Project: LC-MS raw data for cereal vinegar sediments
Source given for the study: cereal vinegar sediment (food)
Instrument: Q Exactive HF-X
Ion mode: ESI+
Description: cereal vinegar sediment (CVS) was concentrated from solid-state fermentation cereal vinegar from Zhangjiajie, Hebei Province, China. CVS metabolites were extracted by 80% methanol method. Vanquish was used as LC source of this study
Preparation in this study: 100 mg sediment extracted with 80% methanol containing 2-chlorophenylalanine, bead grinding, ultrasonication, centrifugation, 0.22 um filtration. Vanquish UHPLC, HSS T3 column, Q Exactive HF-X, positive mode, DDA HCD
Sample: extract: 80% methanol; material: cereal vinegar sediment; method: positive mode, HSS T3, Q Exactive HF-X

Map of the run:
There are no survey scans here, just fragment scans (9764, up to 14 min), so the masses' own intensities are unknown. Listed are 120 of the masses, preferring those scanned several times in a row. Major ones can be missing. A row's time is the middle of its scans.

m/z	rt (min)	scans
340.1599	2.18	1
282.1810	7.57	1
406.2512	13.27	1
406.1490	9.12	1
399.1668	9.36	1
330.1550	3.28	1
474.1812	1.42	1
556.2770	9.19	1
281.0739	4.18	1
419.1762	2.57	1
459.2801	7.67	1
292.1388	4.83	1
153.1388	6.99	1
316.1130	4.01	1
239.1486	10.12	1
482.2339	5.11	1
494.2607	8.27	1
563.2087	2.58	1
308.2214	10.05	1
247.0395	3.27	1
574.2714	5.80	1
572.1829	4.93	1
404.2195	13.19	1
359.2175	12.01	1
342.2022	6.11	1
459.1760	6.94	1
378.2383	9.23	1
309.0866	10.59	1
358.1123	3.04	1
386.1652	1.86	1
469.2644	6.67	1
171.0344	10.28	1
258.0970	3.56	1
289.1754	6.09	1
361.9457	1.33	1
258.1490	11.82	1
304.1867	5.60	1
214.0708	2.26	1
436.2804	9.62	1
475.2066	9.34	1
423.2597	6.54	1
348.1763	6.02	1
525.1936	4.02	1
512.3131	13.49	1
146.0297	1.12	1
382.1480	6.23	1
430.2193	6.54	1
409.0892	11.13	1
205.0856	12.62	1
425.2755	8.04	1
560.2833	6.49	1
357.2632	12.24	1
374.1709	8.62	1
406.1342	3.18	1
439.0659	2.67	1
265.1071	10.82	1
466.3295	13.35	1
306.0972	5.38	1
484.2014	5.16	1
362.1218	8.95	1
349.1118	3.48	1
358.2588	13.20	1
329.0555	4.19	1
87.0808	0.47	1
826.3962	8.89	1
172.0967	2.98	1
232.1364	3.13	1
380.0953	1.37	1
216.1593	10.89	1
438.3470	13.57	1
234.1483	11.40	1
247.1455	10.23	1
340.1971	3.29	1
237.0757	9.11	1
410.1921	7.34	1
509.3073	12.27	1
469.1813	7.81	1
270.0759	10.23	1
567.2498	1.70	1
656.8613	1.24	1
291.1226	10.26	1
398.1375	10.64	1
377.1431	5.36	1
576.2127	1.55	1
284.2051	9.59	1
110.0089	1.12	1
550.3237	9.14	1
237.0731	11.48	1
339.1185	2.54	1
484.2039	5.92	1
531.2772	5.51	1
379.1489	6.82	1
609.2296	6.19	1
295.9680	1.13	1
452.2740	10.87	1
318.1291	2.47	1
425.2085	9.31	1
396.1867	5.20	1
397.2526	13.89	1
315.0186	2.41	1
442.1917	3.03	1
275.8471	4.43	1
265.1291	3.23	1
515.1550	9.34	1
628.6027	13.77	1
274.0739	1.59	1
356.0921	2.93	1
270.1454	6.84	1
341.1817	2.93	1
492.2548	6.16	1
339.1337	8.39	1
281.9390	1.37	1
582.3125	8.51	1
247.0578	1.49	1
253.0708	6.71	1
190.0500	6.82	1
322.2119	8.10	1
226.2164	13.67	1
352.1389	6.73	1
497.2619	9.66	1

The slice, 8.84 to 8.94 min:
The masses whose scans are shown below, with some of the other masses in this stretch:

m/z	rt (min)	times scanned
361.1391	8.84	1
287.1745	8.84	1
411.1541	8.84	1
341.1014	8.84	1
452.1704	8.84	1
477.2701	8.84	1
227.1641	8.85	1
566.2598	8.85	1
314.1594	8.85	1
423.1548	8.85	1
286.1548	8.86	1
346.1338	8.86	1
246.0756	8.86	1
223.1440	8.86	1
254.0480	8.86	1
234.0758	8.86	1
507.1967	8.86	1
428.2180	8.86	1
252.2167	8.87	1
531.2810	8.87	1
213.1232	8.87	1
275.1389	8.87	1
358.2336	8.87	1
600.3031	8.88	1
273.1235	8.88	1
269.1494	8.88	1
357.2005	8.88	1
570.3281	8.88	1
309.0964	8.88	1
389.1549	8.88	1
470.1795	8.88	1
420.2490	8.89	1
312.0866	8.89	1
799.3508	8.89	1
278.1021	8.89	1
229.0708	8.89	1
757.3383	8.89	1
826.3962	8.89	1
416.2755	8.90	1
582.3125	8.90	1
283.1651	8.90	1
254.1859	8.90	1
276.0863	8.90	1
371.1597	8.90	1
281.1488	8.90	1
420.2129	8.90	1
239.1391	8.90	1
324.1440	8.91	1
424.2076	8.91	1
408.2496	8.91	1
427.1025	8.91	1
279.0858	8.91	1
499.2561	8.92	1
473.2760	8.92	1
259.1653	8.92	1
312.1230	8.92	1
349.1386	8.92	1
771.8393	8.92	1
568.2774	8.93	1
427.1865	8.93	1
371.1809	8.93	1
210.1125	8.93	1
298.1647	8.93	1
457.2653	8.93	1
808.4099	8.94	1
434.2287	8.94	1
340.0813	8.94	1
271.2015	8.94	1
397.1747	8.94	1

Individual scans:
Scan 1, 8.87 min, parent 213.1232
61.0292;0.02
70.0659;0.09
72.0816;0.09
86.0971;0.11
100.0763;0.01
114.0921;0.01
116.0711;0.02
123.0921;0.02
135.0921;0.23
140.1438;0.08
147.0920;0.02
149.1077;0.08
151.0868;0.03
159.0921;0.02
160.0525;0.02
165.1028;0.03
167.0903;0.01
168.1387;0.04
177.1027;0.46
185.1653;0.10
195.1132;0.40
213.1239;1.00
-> Ion formula C10H17N2O3+; adduct and structure open. (p = 1.00).
Peak formulas, by exact mass:
m/z 213.1239 C10H17N2O3+ precursor
m/z 195.1132 C10H15N2O2+ (loss of H2O)
m/z 177.1027 C10H13N2O+ (loss of 2 H2O)
m/z 165.1028 C9H13N2O+ (loss of CH4O2)
m/z 151.0868 C8H11N2O+ (loss of C2H6O2)
m/z 149.1077 C9H13N2+ (loss of CH2O2 + H2O)
m/z 147.0920 C9H11N2+
m/z 135.0921 C8H11N2+ (loss of C2H6O3)
m/z 116.0711 C5H10NO2+ (loss of C5H7NO)
m/z 86.0971 C5H12N+
m/z 72.0816 C4H10N+
m/z 70.0659 C4H8N+
m/z 61.0292 C2H5O2+

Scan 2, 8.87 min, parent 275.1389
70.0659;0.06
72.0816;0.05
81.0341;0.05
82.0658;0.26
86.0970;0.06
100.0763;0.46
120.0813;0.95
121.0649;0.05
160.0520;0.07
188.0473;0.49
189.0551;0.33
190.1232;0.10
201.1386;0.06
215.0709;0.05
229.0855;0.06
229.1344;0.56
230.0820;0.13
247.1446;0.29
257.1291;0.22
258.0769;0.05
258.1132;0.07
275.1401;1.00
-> Ion formula C15H19N2O3+; adduct and structure open. (p = 0.99).
Peak formulas, by exact mass:
m/z 275.1401 C15H19N2O3+ precursor
m/z 258.1132 C15H16NO3+ (loss of NH3)
m/z 257.1291 C15H17N2O2+ (loss of H2O)
m/z 247.1446 C14H19N2O2+ (loss of CO)
m/z 230.0820 C13H12NO3+ (loss of C2H7N)
m/z 229.1344 C14H17N2O+ (loss of CH2O2)
m/z 215.0709 C13H11O3+ (loss of C2H8N2)
m/z 201.1386 C13H17N2+ (loss of C2H2O3)
m/z 190.1232 C12H16NO+ (loss of C3H3NO2)
m/z 189.0551 C11H9O3+ (loss of C4H10N2)
m/z 188.0473 C11H8O3+•
m/z 121.0649 C8H9O+
m/z 120.0813 C8H10N+
m/z 100.0763 C5H10NO+
m/z 86.0970 C5H12N+
m/z 82.0658 C5H8N+
m/z 81.0341 C5H5O+
m/z 72.0816 C4H10N+
m/z 70.0659 C4H8N+

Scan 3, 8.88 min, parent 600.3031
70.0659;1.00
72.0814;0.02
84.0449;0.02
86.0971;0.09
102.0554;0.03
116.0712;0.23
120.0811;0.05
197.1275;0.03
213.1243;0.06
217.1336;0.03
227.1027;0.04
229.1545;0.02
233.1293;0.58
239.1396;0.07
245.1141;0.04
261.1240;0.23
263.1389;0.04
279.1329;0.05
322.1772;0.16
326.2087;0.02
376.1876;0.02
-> Ion formula C30H42N5O8+; adduct and structure open. (p = 0.98). Class: Polypeptides.
Peak formulas, by exact mass:
m/z 322.1772 C16H24N3O4+
m/z 261.1240 C14H17N2O3+
m/z 245.1141 C10H17N2O5+
m/z 239.1396 C12H19N2O3+
m/z 233.1293 C13H17N2O2+
m/z 213.1243 C10H17N2O3+
m/z 120.0811 C8H10N+
m/z 116.0712 C5H10NO2+
m/z 86.0971 C5H12N+
m/z 70.0659 C4H8N+

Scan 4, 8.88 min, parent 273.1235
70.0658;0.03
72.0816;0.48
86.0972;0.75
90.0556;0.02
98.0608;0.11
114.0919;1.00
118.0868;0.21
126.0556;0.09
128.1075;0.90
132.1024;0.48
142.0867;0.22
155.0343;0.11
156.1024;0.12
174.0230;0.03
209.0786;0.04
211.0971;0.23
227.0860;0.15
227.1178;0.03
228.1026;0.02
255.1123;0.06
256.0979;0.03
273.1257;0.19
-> Ion formula C15H17N2O3+; adduct and structure open. (p = 0.96).
Peak formulas, by exact mass:
m/z 273.1257 C15H17N2O3+ precursor
m/z 142.0867 C7H12NO2+
m/z 126.0556 C6H8NO2+
m/z 118.0868 C5H12NO2+
m/z 114.0919 C6H12NO+
m/z 98.0608 C5H8NO+
m/z 86.0972 C5H12N+
m/z 72.0816 C4H10N+

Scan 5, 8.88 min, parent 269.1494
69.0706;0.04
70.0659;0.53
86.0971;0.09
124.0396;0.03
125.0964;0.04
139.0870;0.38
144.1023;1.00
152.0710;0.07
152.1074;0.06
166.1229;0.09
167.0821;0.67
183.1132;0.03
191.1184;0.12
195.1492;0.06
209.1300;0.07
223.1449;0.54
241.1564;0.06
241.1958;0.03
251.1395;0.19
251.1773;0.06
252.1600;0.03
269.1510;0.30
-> Ion C13H21N2O4+, likely [M+H]+ of C13H20N2O4; structure open. (p = 0.96).
Peak formulas, by exact mass:
m/z 269.1510 C13H21N2O4+ precursor
m/z 251.1395 C13H19N2O3+ (loss of H2O)
m/z 241.1564 C12H21N2O3+ (loss of CO)
m/z 223.1449 C12H19N2O2+ (loss of CH2O2)
m/z 209.1300 C11H17N2O2+ (loss of C2H4O2)
m/z 195.1492 C11H19N2O+ (loss of C2H2O3)
m/z 191.1184 C11H15N2O+ (loss of C2H6O3)
m/z 167.0821 C8H11N2O2+
m/z 166.1229 C10H16NO+
m/z 152.1074 C9H14NO+
m/z 152.0710 C8H10NO2+
m/z 144.1023 C7H14NO2+
m/z 139.0870 C7H11N2O+
m/z 86.0971 C5H12N+
m/z 70.0659 C4H8N+

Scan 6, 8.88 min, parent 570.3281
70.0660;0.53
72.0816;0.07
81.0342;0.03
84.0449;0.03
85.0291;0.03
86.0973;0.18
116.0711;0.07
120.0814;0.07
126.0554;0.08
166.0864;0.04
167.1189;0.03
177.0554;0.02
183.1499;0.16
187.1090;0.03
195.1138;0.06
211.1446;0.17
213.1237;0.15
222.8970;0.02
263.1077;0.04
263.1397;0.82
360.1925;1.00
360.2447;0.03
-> Ion C30H44N5O6+, likely [M+H]+ of C30H43N5O6; structure open. (p = 0.99). Class: Polypeptides.
Peak formulas, by exact mass:
m/z 360.1925 C19H26N3O4+
m/z 263.1397 C14H19N2O3+
m/z 213.1237 C10H17N2O3+
m/z 211.1446 C11H19N2O2+
m/z 195.1138 C10H15N2O2+
m/z 183.1499 C10H19N2O+
m/z 166.0864 C9H12NO2+
m/z 126.0554 C6H8NO2+
m/z 120.0814 C8H10N+
m/z 116.0711 C5H10NO2+
m/z 86.0973 C5H12N+
m/z 72.0816 C4H10N+
m/z 70.0660 C4H8N+

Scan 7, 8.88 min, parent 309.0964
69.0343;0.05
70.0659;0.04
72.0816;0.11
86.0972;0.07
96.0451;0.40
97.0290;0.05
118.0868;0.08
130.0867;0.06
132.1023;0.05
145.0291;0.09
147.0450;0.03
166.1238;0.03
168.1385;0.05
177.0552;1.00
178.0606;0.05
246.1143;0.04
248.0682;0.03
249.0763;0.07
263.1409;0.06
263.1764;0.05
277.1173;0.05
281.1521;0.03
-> Ion formula C15H17O7+; adduct and structure open. (p = 0.95).
Peak formulas, by exact mass:
m/z 249.0763 C13H13O5+ (loss of C2H4O2)
m/z 177.0552 C10H9O3+
m/z 145.0291 C9H5O2+
m/z 97.0290 C5H5O2+
m/z 69.0343 C4H5O+

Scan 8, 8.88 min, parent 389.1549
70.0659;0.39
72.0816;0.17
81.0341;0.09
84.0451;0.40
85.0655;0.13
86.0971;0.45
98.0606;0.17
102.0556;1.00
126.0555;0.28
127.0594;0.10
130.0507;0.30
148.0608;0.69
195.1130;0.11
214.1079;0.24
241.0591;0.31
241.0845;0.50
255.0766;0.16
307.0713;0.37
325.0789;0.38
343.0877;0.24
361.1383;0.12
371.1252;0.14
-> Ion C16H25N2O9+, likely [M+H]+ of C16H24N2O9; structure open. (p = 0.98).
Peak formulas, by exact mass:
m/z 361.1383 C15H23NO9+•
m/z 255.0766 C14H11N2O3+
m/z 241.0591 C10H11NO6+•
m/z 214.1079 C10H16NO4+
m/z 195.1130 C10H15N2O2+
m/z 148.0608 C5H10NO4+
m/z 130.0507 C5H8NO3+
m/z 126.0555 C6H8NO2+
m/z 102.0556 C4H8NO2+
m/z 98.0606 C5H8NO+
m/z 86.0971 C5H12N+
m/z 85.0655 C5H9O+
m/z 84.0451 C4H6NO+
m/z 81.0341 C5H5O+
m/z 72.0816 C4H10N+
m/z 70.0659 C4H8N+

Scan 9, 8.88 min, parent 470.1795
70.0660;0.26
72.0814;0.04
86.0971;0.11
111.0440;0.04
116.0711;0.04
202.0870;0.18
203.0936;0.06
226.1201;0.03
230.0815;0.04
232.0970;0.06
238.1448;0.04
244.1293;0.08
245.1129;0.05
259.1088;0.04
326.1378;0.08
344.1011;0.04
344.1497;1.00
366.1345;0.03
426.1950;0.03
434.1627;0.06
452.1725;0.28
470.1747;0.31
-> Fragments with one fitting formula: 86.0971 C5H12N+, 70.0660 C4H8N+.

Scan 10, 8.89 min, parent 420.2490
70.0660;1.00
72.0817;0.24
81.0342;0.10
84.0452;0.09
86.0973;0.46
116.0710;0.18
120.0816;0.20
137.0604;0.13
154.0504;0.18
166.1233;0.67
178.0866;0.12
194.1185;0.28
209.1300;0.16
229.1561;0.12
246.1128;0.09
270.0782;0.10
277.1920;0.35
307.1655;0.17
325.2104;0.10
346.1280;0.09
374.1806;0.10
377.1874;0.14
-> Ranked ion formulas (unconfirmed): C22H34N3O5+ 0.52. The first would be C22H33N3O5 as [M+H]+. Assuming C22H34N3O5+: peaks explained: 307.1655 C16H23N2O4+, 277.1920 C16H25N2O2+, 246.1128 C14H16NO3+, 229.1561 C11H21N2O3+, 209.1300 C11H17N2O2+, 194.1185 C11H16NO2+, 178.0866 C10H12NO2+, 166.1233 C10H16NO+, 154.0504 C7H8NO3+, 137.0604 C8H9O2+, 120.0816 C8H10N+, 116.0710 C5H10NO2+, 86.0973 C5H12N+, 84.0452 C4H6NO+, 81.0342 C5H5O+, 72.0817 C4H10N+, 70.0660 C4H8N+.

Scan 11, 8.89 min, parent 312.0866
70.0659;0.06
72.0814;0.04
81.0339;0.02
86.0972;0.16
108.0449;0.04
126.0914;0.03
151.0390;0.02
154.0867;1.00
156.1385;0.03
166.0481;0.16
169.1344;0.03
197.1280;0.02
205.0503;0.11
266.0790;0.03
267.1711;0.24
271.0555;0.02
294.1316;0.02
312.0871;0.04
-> Fragments with one fitting formula: 154.0867 C8H12NO2+, 86.0972 C5H12N+, 70.0659 C4H8N+. Ranked ion formulas (unconfirmed): C17H14NO5+ 0.95. The first would be C17H13NO5 as [M+H]+.

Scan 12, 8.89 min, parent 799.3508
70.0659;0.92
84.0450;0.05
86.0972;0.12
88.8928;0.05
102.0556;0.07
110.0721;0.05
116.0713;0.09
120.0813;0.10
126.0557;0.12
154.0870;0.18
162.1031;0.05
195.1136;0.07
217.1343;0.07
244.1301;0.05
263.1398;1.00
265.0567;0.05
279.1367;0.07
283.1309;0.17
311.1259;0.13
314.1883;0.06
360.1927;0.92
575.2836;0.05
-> Fragments with one fitting formula: 162.1031 C9H12N3+, 154.0870 C8H12NO2+, 126.0557 C6H8NO2+, 120.0813 C8H10N+, 116.0713 C5H10NO2+, 110.0721 C5H8N3+, 102.0556 C4H8NO2+, 86.0972 C5H12N+, 84.0450 C4H6NO+, 70.0659 C4H8N+.

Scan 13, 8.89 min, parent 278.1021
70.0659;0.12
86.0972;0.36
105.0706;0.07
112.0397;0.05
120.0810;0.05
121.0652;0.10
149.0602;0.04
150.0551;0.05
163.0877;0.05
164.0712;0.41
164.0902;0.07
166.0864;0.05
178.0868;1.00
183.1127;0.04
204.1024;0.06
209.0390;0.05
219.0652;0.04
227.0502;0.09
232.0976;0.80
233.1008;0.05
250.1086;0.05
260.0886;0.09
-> Ion C14H16NO5+, likely [M+H]+ of C14H15NO5; structure open. (p = 0.86).
Peak formulas, by exact mass:
m/z 250.1086 C13H16NO4+ (loss of CO)
m/z 232.0976 C13H14NO3+ (loss of CH2O2)
m/z 219.0652 C12H11O4+ (loss of C2H5NO)
m/z 204.1024 C12H14NO2+ (loss of C2H2O3)
m/z 178.0868 C10H12NO2+
m/z 166.0864 C9H12NO2+
m/z 164.0712 C9H10NO2+
m/z 150.0551 C8H8NO2+
m/z 149.0602 C9H9O2+
m/z 121.0652 C8H9O+
m/z 120.0810 C8H10N+
m/z 112.0397 C5H6NO2+
m/z 105.0706 C8H9+
m/z 70.0659 C4H8N+

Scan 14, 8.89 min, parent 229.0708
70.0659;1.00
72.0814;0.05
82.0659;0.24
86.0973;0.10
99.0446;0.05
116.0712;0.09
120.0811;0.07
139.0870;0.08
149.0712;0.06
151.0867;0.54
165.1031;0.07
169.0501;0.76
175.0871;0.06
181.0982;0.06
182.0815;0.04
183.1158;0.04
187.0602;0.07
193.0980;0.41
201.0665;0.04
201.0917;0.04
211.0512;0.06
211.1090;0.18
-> Losses from the precursor: C2H4O2 to 169.0501. Fragments with one fitting formula: 82.0659 C5H8N+, 70.0659 C4H8N+.

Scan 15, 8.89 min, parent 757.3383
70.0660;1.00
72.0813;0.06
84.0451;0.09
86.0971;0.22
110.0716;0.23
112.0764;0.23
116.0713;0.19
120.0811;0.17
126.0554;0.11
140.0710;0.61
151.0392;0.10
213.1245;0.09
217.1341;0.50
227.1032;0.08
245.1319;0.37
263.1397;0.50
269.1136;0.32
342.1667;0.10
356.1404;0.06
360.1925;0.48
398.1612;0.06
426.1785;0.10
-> Fragments with one fitting formula: 140.0710 C7H10NO2+, 126.0554 C6H8NO2+, 120.0811 C8H10N+, 116.0713 C5H10NO2+, 112.0764 C6H10NO+, 110.0716 C5H8N3+, 86.0971 C5H12N+, 84.0451 C4H6NO+, 72.0813 C4H10N+, 70.0660 C4H8N+.

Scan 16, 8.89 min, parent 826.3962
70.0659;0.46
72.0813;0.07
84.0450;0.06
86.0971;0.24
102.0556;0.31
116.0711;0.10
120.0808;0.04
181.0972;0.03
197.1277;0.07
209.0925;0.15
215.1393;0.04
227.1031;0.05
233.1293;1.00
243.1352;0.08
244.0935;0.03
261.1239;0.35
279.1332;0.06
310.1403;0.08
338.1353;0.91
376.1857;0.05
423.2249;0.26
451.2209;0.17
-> Fragments with one fitting formula: 116.0711 C5H10NO2+, 102.0556 C4H8NO2+, 86.0971 C5H12N+, 84.0450 C4H6NO+, 72.0813 C4H10N+, 70.0659 C4H8N+.

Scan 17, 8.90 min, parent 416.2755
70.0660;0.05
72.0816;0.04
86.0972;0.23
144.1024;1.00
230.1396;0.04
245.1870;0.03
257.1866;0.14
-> Ion C20H38N3O6+, likely [M+H]+ of C20H37N3O6; structure open. (p = 0.91).
Peak formulas, by exact mass:
m/z 257.1866 C13H25N2O3+
m/z 230.1396 C11H20NO4+
m/z 144.1024 C7H14NO2+
m/z 86.0972 C5H12N+
m/z 70.0660 C4H8N+

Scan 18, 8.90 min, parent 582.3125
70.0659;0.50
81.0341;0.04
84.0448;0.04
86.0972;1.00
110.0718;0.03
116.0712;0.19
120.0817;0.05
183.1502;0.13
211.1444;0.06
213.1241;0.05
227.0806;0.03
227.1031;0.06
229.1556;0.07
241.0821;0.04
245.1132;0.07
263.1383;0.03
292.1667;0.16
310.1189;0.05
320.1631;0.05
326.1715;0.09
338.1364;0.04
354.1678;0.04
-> Ion C27H44N5O9+, likely [M+H]+ of C27H43N5O9; structure open. (p = 0.89).
Peak formulas, by exact mass:
m/z 354.1678 C16H24N3O6+
m/z 338.1364 C15H20N3O6+
m/z 326.1715 C15H24N3O5+
m/z 310.1189 C17H16N3O3+
m/z 292.1667 C15H22N3O3+
m/z 241.0821 C10H13N2O5+
m/z 229.1556 C11H21N2O3+
m/z 227.1031 C10H15N2O4+
m/z 213.1241 C10H17N2O3+
m/z 211.1444 C11H19N2O2+
m/z 183.1502 C10H19N2O+
m/z 120.0817 C8H10N+
m/z 116.0712 C5H10NO2+
m/z 86.0972 C5H12N+
m/z 70.0659 C4H8N+

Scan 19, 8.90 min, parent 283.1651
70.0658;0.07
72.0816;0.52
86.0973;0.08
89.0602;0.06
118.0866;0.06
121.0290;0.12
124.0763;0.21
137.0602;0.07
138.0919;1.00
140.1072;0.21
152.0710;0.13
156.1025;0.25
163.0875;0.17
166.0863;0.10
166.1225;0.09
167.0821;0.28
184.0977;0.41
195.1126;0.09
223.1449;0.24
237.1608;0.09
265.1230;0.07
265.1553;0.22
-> Ion formula C14H23N2O4+; adduct and structure open. (p = 0.98). Class: Carboxylic acids and derivatives.
Peak formulas, by exact mass:
m/z 265.1553 C14H21N2O3+ (loss of H2O)
m/z 237.1608 C13H21N2O2+ (loss of CH2O2)
m/z 223.1449 C12H19N2O2+ (loss of C2H4O2)
m/z 184.0977 C9H14NO3+ (loss of C5H9NO)
m/z 167.0821 C8H11N2O2+
m/z 166.1225 C10H16NO+
m/z 166.0863 C9H12NO2+
m/z 163.0875 C9H11N2O+
m/z 156.1025 C8H14NO2+
m/z 152.0710 C8H10NO2+
m/z 140.1072 C8H14NO+
m/z 138.0919 C8H12NO+
m/z 137.0602 C8H9O2+
m/z 124.0763 C7H10NO+
m/z 121.0290 C7H5O2+
m/z 118.0866 C5H12NO2+
m/z 86.0973 C5H12N+
m/z 72.0816 C4H10N+
m/z 70.0658 C4H8N+

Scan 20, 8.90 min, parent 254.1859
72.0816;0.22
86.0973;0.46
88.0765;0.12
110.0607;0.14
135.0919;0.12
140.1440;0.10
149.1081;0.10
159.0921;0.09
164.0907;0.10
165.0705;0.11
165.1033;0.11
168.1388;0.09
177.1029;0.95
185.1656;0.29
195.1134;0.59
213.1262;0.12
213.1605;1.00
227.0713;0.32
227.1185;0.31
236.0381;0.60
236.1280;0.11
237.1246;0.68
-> Tentative composition C13H24N3O2+. (p = 0.55).
Peak formulas, by exact mass:
m/z 213.1605 C11H21N2O2+ (loss of C2H3N)
m/z 195.1134 C10H15N2O2+ (loss of C3H9N)
m/z 185.1656 C10H21N2O+ (loss of C3H3NO)
m/z 177.1029 C10H13N2O+
m/z 168.1388 C10H18NO+ (loss of C3H6N2O)
m/z 165.1033 C9H13N2O+ (loss of C4H11NO)
m/z 159.0921 C10H11N2+
m/z 149.1081 C9H13N2+
m/z 140.1440 C9H18N+
m/z 135.0919 C8H11N2+
m/z 110.0607 C6H8NO+
m/z 88.0765 C4H10NO+
m/z 86.0973 C5H12N+
m/z 72.0816 C4H10N+

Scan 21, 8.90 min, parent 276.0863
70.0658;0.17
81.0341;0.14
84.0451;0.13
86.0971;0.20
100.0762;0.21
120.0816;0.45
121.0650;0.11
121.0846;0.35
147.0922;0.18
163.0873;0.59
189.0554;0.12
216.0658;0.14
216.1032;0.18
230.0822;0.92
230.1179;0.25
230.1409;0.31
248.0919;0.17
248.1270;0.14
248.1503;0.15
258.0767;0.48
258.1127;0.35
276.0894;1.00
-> Ion C14H14NO5+, likely [M+H]+ of C14H13NO5; structure open. (p = 0.84).
Peak formulas, by exact mass:
m/z 276.0894 C14H14NO5+ precursor
m/z 258.0767 C14H12NO4+ (loss of H2O)
m/z 248.0919 C13H14NO4+ (loss of CO)
m/z 230.0822 C13H12NO3+ (loss of CH2O2)
m/z 216.0658 C12H10NO3+ (loss of C2H4O2)
m/z 189.0554 C11H9O3+ (loss of C3H5NO2)
m/z 121.0650 C8H9O+
m/z 120.0816 C8H10N+
m/z 84.0451 C4H6NO+
m/z 81.0341 C5H5O+
m/z 70.0658 C4H8N+

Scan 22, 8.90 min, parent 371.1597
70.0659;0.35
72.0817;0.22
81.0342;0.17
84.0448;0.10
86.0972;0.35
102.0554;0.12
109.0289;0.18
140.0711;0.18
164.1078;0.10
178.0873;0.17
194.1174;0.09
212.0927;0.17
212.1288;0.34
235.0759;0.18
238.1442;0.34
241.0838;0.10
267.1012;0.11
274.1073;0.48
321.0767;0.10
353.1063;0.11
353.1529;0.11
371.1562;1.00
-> Fragments with one fitting formula: 164.1078 C10H14NO+, 140.0711 C7H10NO2+, 109.0289 C6H5O2+, 102.0554 C4H8NO2+, 86.0972 C5H12N+, 84.0448 C4H6NO+, 81.0342 C5H5O+, 70.0659 C4H8N+.

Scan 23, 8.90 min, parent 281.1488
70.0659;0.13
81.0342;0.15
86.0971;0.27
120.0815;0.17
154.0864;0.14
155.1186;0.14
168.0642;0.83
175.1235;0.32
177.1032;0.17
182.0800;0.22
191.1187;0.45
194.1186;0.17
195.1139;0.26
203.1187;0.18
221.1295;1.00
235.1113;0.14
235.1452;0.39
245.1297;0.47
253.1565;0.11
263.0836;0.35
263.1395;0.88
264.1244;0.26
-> Losses from the precursor: H2O to 263.1395, 2 H2O to 245.1297, CH2O2 to 235.1452, C2H4O2 to 221.1295. Fragments with one fitting formula: 155.1186 C8H15N2O+, 120.0815 C8H10N+, 86.0971 C5H12N+, 81.0342 C5H5O+, 70.0659 C4H8N+.

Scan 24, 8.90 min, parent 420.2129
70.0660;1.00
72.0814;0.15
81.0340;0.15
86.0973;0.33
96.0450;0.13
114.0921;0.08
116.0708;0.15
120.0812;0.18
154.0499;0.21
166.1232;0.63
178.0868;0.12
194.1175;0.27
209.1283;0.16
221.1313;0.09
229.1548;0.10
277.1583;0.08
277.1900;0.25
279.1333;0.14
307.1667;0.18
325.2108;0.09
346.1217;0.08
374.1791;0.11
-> Tentative composition C21H30N3O6+. (p = 0.53).
Peak formulas, by exact mass:
m/z 307.1667 C16H23N2O4+
m/z 229.1548 C11H21N2O3+
m/z 194.1175 C11H16NO2+
m/z 178.0868 C10H12NO2+
m/z 166.1232 C10H16NO+
m/z 154.0499 C7H8NO3+
m/z 120.0812 C8H10N+
m/z 116.0708 C5H10NO2+
m/z 114.0921 C6H12NO+
m/z 96.0450 C5H6NO+
m/z 86.0973 C5H12N+
m/z 81.0340 C5H5O+
m/z 72.0814 C4H10N+
m/z 70.0660 C4H8N+

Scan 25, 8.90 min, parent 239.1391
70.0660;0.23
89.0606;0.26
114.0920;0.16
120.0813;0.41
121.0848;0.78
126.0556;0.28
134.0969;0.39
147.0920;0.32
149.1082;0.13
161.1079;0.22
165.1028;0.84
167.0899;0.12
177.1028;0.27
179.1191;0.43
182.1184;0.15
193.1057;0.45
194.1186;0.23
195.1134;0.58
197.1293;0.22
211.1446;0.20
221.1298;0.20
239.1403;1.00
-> Tentative composition C12H19N2O3+. (p = 0.84).
Peak formulas, by exact mass:
m/z 239.1403 C12H19N2O3+ precursor
m/z 221.1298 C12H17N2O2+ (loss of H2O)
m/z 211.1446 C11H19N2O2+ (loss of CO)
m/z 197.1293 C10H17N2O2+ (loss of C2H2O)
m/z 195.1134 C10H15N2O2+ (loss of C2H4O)
m/z 194.1186 C11H16NO2+ (loss of CH3NO)
m/z 182.1184 C10H16NO2+ (loss of C2H3NO)
m/z 179.1191 C10H15N2O+ (loss of C2H4O2)
m/z 177.1028 C10H13N2O+ (loss of C2H6O2)
m/z 165.1028 C9H13N2O+ (loss of C3H6O2)
m/z 161.1079 C10H13N2+ (loss of C2H6O3)
m/z 149.1082 C9H13N2+ (loss of C3H6O3)
m/z 147.0920 C9H11N2+ (loss of C3H8O3)
m/z 134.0969 C9H12N+
m/z 126.0556 C6H8NO2+
m/z 120.0813 C8H10N+
m/z 114.0920 C6H12NO+
m/z 70.0660 C4H8N+

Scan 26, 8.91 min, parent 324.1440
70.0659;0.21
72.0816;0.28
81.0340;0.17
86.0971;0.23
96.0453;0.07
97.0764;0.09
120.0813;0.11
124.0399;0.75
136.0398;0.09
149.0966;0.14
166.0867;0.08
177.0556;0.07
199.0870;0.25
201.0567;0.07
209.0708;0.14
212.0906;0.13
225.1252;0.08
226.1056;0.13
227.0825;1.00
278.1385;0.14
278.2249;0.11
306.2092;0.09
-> Fragments with one fitting formula: 149.0966 C10H13O+, 124.0399 C6H6NO2+, 120.0813 C8H10N+, 97.0764 C5H9N2+, 96.0453 C5H6NO+, 86.0971 C5H12N+, 81.0340 C5H5O+, 72.0816 C4H10N+, 70.0659 C4H8N+.

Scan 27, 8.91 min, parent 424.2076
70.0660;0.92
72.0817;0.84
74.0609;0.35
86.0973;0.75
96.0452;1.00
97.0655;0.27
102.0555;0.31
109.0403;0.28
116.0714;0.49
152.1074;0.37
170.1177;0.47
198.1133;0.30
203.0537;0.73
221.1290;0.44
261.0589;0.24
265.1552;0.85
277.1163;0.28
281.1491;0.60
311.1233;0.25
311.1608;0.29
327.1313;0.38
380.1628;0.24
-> Tentative composition C20H30N3O7+. (p = 0.51).
Peak formulas, by exact mass:
m/z 311.1608 C15H23N2O5+
m/z 265.1552 C14H21N2O3+
m/z 221.1290 C12H17N2O2+
m/z 203.0537 C6H9N3O5+•
m/z 198.1133 C10H16NO3+
m/z 170.1177 C9H16NO2+
m/z 152.1074 C9H14NO+
m/z 116.0714 C5H10NO2+
m/z 109.0403 C5H5N2O+
m/z 102.0555 C4H8NO2+
m/z 97.0655 C6H9O+
m/z 96.0452 C5H6NO+
m/z 86.0973 C5H12N+
m/z 74.0609 C3H8NO+
m/z 72.0817 C4H10N+
m/z 70.0660 C4H8N+

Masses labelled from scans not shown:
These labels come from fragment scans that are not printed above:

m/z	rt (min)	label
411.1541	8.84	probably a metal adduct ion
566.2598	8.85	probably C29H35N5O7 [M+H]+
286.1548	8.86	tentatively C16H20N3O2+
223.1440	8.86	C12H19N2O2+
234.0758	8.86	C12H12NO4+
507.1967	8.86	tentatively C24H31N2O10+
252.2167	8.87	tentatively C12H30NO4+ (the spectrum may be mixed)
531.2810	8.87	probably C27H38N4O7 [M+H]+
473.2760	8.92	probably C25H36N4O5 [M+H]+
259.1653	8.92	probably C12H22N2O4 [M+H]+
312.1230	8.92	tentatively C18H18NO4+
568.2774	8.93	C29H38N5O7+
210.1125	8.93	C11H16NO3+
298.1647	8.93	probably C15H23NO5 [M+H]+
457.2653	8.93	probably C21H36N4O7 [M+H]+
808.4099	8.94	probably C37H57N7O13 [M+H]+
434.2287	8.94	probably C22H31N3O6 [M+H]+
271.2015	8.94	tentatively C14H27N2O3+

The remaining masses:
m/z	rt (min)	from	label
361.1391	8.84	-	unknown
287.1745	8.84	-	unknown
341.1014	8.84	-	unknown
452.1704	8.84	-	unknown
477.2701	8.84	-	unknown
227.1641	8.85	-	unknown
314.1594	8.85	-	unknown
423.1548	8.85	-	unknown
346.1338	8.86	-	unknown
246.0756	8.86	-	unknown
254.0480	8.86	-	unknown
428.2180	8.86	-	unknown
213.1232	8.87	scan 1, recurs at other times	C10H17N2O3+ (perhaps background, or a peak's tail)
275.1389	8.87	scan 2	C15H19N2O3+
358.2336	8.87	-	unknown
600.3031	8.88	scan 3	C30H42N5O8+
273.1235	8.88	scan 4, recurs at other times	C15H17N2O3+ (perhaps background, or a peak's tail)
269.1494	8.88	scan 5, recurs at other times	probably C13H20N2O4 [M+H]+ (perhaps background, or a peak's tail)
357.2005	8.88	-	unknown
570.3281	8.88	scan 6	probably C30H43N5O6 [M+H]+
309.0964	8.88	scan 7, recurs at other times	C15H17O7+ (perhaps background, or a peak's tail)
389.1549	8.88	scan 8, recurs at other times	probably C16H24N2O9 [M+H]+ (perhaps background, or a peak's tail)
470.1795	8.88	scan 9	unknown
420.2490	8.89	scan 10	unknown
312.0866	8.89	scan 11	unknown
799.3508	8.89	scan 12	unknown
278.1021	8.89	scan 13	probably C14H15NO5 [M+H]+
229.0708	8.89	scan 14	unknown
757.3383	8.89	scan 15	unknown
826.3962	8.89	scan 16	unknown
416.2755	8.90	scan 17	probably C20H37N3O6 [M+H]+
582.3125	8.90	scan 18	probably C27H43N5O9 [M+H]+
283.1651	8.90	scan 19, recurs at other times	C14H23N2O4+ (perhaps background, or a peak's tail)
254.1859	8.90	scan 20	tentatively C13H24N3O2+
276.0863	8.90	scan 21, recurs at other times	probably C14H13NO5 [M+H]+ (perhaps background, or a peak's tail)
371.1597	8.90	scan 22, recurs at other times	unknown (perhaps background, or a peak's tail)
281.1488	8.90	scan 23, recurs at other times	unknown (perhaps background, or a peak's tail)
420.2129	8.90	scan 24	tentatively C21H30N3O6+
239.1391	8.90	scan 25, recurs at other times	tentatively C12H19N2O3+ (perhaps background, or a peak's tail)
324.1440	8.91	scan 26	unknown
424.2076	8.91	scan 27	tentatively C20H30N3O7+
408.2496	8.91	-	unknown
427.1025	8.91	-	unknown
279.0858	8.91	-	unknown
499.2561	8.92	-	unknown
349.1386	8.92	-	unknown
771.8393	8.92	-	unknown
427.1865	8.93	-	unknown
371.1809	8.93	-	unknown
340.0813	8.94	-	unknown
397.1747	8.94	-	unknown